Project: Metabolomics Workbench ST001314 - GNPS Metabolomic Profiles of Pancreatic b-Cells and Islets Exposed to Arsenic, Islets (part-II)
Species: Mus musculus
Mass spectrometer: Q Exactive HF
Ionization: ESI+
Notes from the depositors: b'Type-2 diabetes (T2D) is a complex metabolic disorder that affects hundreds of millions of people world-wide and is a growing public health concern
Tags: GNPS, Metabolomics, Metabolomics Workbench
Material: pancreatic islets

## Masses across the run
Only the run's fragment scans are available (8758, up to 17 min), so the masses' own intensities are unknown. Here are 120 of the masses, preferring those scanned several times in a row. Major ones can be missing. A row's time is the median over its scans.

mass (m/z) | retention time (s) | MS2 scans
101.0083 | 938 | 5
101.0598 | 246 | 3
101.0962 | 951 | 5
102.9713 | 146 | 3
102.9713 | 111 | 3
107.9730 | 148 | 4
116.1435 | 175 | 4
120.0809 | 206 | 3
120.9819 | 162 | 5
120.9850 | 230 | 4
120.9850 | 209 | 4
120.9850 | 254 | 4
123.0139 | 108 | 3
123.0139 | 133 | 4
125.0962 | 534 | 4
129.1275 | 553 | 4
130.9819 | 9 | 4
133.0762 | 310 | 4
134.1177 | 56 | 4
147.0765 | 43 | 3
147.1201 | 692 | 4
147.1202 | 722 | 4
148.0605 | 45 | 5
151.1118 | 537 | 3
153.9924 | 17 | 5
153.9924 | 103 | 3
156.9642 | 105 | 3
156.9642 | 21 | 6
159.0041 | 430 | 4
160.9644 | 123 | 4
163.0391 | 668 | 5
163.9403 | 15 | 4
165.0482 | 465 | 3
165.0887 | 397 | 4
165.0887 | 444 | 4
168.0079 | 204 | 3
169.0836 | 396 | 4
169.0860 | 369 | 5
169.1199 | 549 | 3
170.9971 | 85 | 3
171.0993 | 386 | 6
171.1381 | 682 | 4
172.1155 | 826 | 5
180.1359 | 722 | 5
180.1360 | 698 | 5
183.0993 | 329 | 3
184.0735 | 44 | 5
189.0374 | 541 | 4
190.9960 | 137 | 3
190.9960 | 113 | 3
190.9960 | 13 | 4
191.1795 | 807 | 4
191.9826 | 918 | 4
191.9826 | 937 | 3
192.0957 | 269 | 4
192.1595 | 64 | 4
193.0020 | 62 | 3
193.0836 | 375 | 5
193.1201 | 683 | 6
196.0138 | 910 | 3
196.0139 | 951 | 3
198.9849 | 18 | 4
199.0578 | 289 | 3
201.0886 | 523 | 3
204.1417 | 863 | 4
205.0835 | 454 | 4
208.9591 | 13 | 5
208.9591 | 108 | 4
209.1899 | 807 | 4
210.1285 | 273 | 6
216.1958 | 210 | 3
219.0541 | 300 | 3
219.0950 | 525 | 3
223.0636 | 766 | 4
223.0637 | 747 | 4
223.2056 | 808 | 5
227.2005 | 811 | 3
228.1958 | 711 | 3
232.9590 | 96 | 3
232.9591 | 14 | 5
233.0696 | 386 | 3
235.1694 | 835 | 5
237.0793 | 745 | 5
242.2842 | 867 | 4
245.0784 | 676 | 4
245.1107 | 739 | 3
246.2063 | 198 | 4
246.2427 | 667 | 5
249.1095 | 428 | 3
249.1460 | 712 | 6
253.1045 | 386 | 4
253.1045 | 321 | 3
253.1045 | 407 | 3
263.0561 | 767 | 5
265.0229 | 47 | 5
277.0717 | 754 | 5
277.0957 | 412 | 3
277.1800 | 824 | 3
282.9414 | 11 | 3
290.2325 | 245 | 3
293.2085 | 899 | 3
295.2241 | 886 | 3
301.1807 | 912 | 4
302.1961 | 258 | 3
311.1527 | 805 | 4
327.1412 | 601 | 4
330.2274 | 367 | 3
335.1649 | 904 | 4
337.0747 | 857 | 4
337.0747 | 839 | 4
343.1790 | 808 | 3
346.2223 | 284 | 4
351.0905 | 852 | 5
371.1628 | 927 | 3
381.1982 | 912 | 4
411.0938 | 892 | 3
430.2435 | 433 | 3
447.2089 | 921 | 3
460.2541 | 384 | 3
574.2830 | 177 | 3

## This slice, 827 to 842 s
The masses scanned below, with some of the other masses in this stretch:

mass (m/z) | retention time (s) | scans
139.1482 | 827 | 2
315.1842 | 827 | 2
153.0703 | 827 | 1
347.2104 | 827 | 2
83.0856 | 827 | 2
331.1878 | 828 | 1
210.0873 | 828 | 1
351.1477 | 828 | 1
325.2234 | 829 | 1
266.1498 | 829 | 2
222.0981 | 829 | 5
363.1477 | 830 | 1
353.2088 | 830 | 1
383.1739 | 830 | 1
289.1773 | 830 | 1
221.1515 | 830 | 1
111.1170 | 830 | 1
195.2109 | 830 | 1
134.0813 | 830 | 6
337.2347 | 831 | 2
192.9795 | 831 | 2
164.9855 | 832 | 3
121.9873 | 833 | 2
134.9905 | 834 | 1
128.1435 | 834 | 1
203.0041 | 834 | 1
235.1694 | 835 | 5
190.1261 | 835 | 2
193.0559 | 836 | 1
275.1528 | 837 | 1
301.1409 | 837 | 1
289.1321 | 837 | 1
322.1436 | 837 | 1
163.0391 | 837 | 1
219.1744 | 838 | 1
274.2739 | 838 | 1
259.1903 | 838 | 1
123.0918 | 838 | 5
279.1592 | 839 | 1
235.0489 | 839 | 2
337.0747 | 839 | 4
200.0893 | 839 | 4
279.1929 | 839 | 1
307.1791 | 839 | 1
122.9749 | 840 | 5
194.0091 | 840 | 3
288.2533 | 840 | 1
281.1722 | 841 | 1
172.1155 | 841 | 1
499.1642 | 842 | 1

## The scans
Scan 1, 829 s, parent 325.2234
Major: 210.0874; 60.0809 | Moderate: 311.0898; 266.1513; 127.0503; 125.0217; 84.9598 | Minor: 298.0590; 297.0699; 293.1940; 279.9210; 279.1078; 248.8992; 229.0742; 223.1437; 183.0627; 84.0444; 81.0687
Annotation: Formula candidates: C16H29N4O3+ 0.17.

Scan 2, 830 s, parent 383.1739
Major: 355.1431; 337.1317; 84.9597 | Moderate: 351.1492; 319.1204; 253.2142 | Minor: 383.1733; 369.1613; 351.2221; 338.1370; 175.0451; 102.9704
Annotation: Precursor loses C2H4 to 355.1431, C2H6O to 337.1317.

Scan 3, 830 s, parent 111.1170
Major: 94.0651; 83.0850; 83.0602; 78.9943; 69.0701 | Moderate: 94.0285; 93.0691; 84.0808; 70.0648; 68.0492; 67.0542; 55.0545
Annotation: Precursor loses C2H4 to 83.0850, C3H6 to 69.0701, C4H8 to 55.0545.

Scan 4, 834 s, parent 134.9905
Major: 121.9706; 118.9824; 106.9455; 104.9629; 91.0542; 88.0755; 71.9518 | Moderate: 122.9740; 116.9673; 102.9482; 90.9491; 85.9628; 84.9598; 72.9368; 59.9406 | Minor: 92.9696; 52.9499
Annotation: Reads as inorganic or metal-containing ion. Estimated probability 0.80.

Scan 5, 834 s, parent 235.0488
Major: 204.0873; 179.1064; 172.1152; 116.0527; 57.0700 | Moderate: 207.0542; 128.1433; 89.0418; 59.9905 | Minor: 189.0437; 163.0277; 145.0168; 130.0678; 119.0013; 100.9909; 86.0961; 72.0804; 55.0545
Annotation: Precursor loses CO to 207.0542.

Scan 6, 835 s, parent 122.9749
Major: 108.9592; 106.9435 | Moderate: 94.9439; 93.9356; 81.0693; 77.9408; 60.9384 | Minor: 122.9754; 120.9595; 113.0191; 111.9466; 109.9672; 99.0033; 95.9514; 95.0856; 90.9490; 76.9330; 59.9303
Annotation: Reads as inorganic or metal-containing ion. Estimated probability 0.80.

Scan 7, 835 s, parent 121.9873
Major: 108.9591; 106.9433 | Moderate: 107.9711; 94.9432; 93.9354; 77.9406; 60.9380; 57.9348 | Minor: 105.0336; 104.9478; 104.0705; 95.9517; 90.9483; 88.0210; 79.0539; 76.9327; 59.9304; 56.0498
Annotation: Reads as inorganic or metal-containing ion. Estimated probability 0.80.

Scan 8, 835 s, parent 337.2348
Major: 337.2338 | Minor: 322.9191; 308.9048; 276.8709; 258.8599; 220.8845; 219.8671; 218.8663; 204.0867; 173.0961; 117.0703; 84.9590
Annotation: The ion is C18H34NaO4+. A better scan would help confirm this.

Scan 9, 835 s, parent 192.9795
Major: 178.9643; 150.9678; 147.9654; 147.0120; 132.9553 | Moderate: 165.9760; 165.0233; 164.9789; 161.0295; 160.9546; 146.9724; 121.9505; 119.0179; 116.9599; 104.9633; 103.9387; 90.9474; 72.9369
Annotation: Reads as inorganic or metal-containing ion. Estimated probability 0.80.

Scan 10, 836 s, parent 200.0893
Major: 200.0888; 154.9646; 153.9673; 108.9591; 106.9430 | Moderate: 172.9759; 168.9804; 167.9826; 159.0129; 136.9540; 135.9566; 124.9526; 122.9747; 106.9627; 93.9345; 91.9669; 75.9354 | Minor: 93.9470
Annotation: Reads as inorganic or metal-containing ion. Estimated probability 0.80.

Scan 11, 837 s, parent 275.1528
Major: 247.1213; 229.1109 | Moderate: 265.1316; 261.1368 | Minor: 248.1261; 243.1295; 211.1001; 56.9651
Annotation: Reads as metal adduct ion. Estimated probability 0.73.

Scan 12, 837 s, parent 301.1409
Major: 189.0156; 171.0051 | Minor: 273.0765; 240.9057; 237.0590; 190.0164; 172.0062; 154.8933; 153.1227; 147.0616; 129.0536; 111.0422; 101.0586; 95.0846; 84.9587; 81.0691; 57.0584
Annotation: Formula candidates: C11H26O7P+ 0.36.

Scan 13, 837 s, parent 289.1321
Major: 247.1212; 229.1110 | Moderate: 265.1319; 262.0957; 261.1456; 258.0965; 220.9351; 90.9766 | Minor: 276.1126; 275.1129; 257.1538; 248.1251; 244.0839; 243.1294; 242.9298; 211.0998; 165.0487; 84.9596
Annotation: Precursor loses C2H2O to 247.1212, C2H4O2 to 229.1110.

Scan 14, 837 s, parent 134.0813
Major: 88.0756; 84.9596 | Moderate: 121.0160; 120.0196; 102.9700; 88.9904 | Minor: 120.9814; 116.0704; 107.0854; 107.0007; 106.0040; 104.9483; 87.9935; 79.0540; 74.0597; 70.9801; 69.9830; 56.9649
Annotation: The ion is C5H12NO3+. A better scan would help confirm this. Some main peaks are unassigned, so the spectrum may be mixed.

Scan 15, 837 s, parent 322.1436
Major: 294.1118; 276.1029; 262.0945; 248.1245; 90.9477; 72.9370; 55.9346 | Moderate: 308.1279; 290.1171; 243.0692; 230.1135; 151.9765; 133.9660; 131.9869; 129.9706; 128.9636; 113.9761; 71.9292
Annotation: Best ion formula, uncertain: C20H20NO3+. Some main peaks are unassigned, so the spectrum may be mixed.

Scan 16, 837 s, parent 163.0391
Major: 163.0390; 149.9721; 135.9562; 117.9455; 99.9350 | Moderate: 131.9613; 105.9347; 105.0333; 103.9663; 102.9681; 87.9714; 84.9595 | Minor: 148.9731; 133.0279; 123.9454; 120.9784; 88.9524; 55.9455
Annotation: Reads as inorganic or metal-containing ion. Estimated probability 0.80.

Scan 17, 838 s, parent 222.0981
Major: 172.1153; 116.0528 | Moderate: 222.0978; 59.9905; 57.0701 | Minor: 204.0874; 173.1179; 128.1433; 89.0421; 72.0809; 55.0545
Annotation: [M+H]+ of C9H19NOS2; best candidate, uncertain: hydroxy N,N-dibutylcarbamodithioate, CCCCN(CCCC)C(=S)SO. Estimated probability 0.60.
Chance of each structure for C9H19NOS2 [M+H]+:
hydroxy N,N-dibutylcarbamodithioate, CCCCN(CCCC)C(=S)SO: 0.60
something else: 0.40
Fragment ions:
55.0545: C4H7+
57.0701: C4H9+
59.9905: CH2NS+
116.0528: C5H10NS+
128.1433: C8H18N+ (CH2OS2 lost)
172.1153: C9H18NS+ (H2OS lost)
204.0874: C9H18NS2+ (H2O lost)
222.0978: precursor

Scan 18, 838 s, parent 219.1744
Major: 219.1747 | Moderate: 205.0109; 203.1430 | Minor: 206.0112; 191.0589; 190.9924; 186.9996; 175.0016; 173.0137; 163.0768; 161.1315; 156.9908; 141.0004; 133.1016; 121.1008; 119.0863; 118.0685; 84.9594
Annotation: Best ion formula, uncertain: C15H23O+.

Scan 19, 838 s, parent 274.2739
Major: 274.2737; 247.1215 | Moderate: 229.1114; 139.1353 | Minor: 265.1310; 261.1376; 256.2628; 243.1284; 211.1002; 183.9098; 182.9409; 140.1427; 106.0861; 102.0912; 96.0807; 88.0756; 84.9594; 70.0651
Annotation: The ion is C16H36NO2+.

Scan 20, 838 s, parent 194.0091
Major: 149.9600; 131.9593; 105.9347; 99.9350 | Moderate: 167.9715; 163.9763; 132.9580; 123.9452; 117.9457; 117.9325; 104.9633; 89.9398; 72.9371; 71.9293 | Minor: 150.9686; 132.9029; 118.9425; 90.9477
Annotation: Reads as inorganic or metal-containing ion. Estimated probability 0.80.

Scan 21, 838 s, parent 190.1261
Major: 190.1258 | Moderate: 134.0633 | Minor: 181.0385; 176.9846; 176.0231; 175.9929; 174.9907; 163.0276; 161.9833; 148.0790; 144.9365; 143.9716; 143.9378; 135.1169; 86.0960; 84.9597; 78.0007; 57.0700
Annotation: Best ion formula, uncertain: C9H20NOS+. Estimated probability 0.82.
Fragment ions:
57.0700: C4H9+
78.0007: CH4NOS+
86.0960: C5H12N+
134.0633: C5H12NOS+ (C4H8 lost)
148.0790: C6H14NOS+ (C3H6 lost)
190.1258: precursor

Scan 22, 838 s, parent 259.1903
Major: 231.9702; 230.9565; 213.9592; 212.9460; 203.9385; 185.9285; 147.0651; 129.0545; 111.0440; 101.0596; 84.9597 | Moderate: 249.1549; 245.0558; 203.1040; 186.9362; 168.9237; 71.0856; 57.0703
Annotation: C14H27O4+; most likely C14H26O4 as [M+H]+. No structure assigned. Some main peaks are unassigned, so the spectrum may be mixed.

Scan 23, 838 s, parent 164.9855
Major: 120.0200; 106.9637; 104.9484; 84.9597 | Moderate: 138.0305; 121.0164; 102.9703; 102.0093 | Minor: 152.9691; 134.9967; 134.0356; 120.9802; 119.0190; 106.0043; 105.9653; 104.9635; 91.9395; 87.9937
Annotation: Reads as inorganic or metal-containing ion. Estimated probability 0.80.

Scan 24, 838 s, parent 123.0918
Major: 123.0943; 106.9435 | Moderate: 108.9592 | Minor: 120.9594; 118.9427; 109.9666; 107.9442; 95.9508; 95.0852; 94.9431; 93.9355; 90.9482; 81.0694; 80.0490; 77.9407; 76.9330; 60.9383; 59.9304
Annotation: Unknown.

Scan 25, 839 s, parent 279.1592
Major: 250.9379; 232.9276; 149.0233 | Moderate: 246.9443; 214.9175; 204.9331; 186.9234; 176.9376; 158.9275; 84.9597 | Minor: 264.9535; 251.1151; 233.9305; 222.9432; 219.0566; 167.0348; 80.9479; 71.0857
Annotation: C16H23O4+; most likely C16H22O4 as [M+H]+. No structure assigned. Some main peaks are unassigned, so the spectrum may be mixed.

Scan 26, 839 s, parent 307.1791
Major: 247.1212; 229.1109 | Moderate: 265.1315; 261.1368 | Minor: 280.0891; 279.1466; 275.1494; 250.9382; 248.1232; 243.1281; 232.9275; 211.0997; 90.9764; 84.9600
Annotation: Reads as metal adduct ion. Estimated probability 0.58.

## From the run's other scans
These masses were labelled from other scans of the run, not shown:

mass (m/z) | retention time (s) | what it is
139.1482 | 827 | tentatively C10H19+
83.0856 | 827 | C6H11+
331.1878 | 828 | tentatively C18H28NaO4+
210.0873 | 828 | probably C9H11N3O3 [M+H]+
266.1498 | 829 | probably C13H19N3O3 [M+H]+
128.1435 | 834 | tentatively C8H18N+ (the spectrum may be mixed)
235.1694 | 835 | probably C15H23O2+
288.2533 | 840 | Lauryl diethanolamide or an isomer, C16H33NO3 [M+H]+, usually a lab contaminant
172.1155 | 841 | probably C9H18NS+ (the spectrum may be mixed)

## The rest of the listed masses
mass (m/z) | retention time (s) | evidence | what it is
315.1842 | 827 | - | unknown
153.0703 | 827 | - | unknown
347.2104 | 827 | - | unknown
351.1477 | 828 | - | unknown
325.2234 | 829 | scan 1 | unknown
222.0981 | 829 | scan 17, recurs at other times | tentatively hydroxy N,N-dibutylcarbamodithioate, C9H19NOS2 [M+H]+, usually a lab contaminant (perhaps background, or a peak's tail)
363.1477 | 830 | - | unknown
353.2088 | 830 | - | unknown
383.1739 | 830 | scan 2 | unknown
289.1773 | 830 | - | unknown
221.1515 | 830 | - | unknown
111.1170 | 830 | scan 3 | unknown
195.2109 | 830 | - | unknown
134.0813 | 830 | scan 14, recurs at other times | probably C5H12NO3+ (the spectrum may be mixed) (perhaps background, or a peak's tail)
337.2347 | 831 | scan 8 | probably C18H34NaO4+
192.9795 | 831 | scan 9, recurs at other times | probably an inorganic or metal-containing ion (perhaps background, or a peak's tail)
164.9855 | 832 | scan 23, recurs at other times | probably an inorganic or metal-containing ion (perhaps background, or a peak's tail)
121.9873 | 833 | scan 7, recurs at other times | probably an inorganic or metal-containing ion (perhaps background, or a peak's tail)
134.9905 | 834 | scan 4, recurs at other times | probably an inorganic or metal-containing ion (perhaps background, or a peak's tail)
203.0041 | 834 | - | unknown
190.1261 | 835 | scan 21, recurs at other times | tentatively C9H20NOS+ (perhaps background, or a peak's tail)
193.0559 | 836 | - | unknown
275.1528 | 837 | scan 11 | probably a metal adduct ion
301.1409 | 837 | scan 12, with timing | probably [M+Na]+ of the molecule that gives 279.1592 (C16H22O4)
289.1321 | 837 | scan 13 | unknown
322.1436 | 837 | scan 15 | tentatively C20H20NO3+ (the spectrum may be mixed)
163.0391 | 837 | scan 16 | probably an inorganic or metal-containing ion
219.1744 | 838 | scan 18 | tentatively C15H23O+
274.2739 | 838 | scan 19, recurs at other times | probably C16H36NO2+ (perhaps background, or a peak's tail)
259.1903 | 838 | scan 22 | probably C14H26O4 [M+H]+ (the spectrum may be mixed)
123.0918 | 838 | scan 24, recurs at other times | unknown (perhaps background, or a peak's tail)
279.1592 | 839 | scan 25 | probably C16H22O4 [M+H]+ (the spectrum may be mixed)
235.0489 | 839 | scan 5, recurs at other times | unknown (perhaps background, or a peak's tail)
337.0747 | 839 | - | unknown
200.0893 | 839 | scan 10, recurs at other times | probably an inorganic or metal-containing ion (perhaps background, or a peak's tail)
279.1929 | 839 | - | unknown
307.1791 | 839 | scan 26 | probably a metal adduct ion
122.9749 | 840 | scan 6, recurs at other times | probably an inorganic or metal-containing ion (perhaps background, or a peak's tail)
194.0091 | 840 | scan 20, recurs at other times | probably an inorganic or metal-containing ion (perhaps background, or a peak's tail)
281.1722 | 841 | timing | probably [M+Na]+ of the molecule that gives 259.1903 (C14H26O4)
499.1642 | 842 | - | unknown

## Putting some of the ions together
- At 838 s, 2 masses probably come from one molecule, C14H26O4: 259.1903 [M+H]+ and 281.1722 [M+Na]+.
- At 839 s, 2 masses probably come from one molecule, C16H22O4: 279.1592 [M+H]+ and 301.1409 [M+Na]+.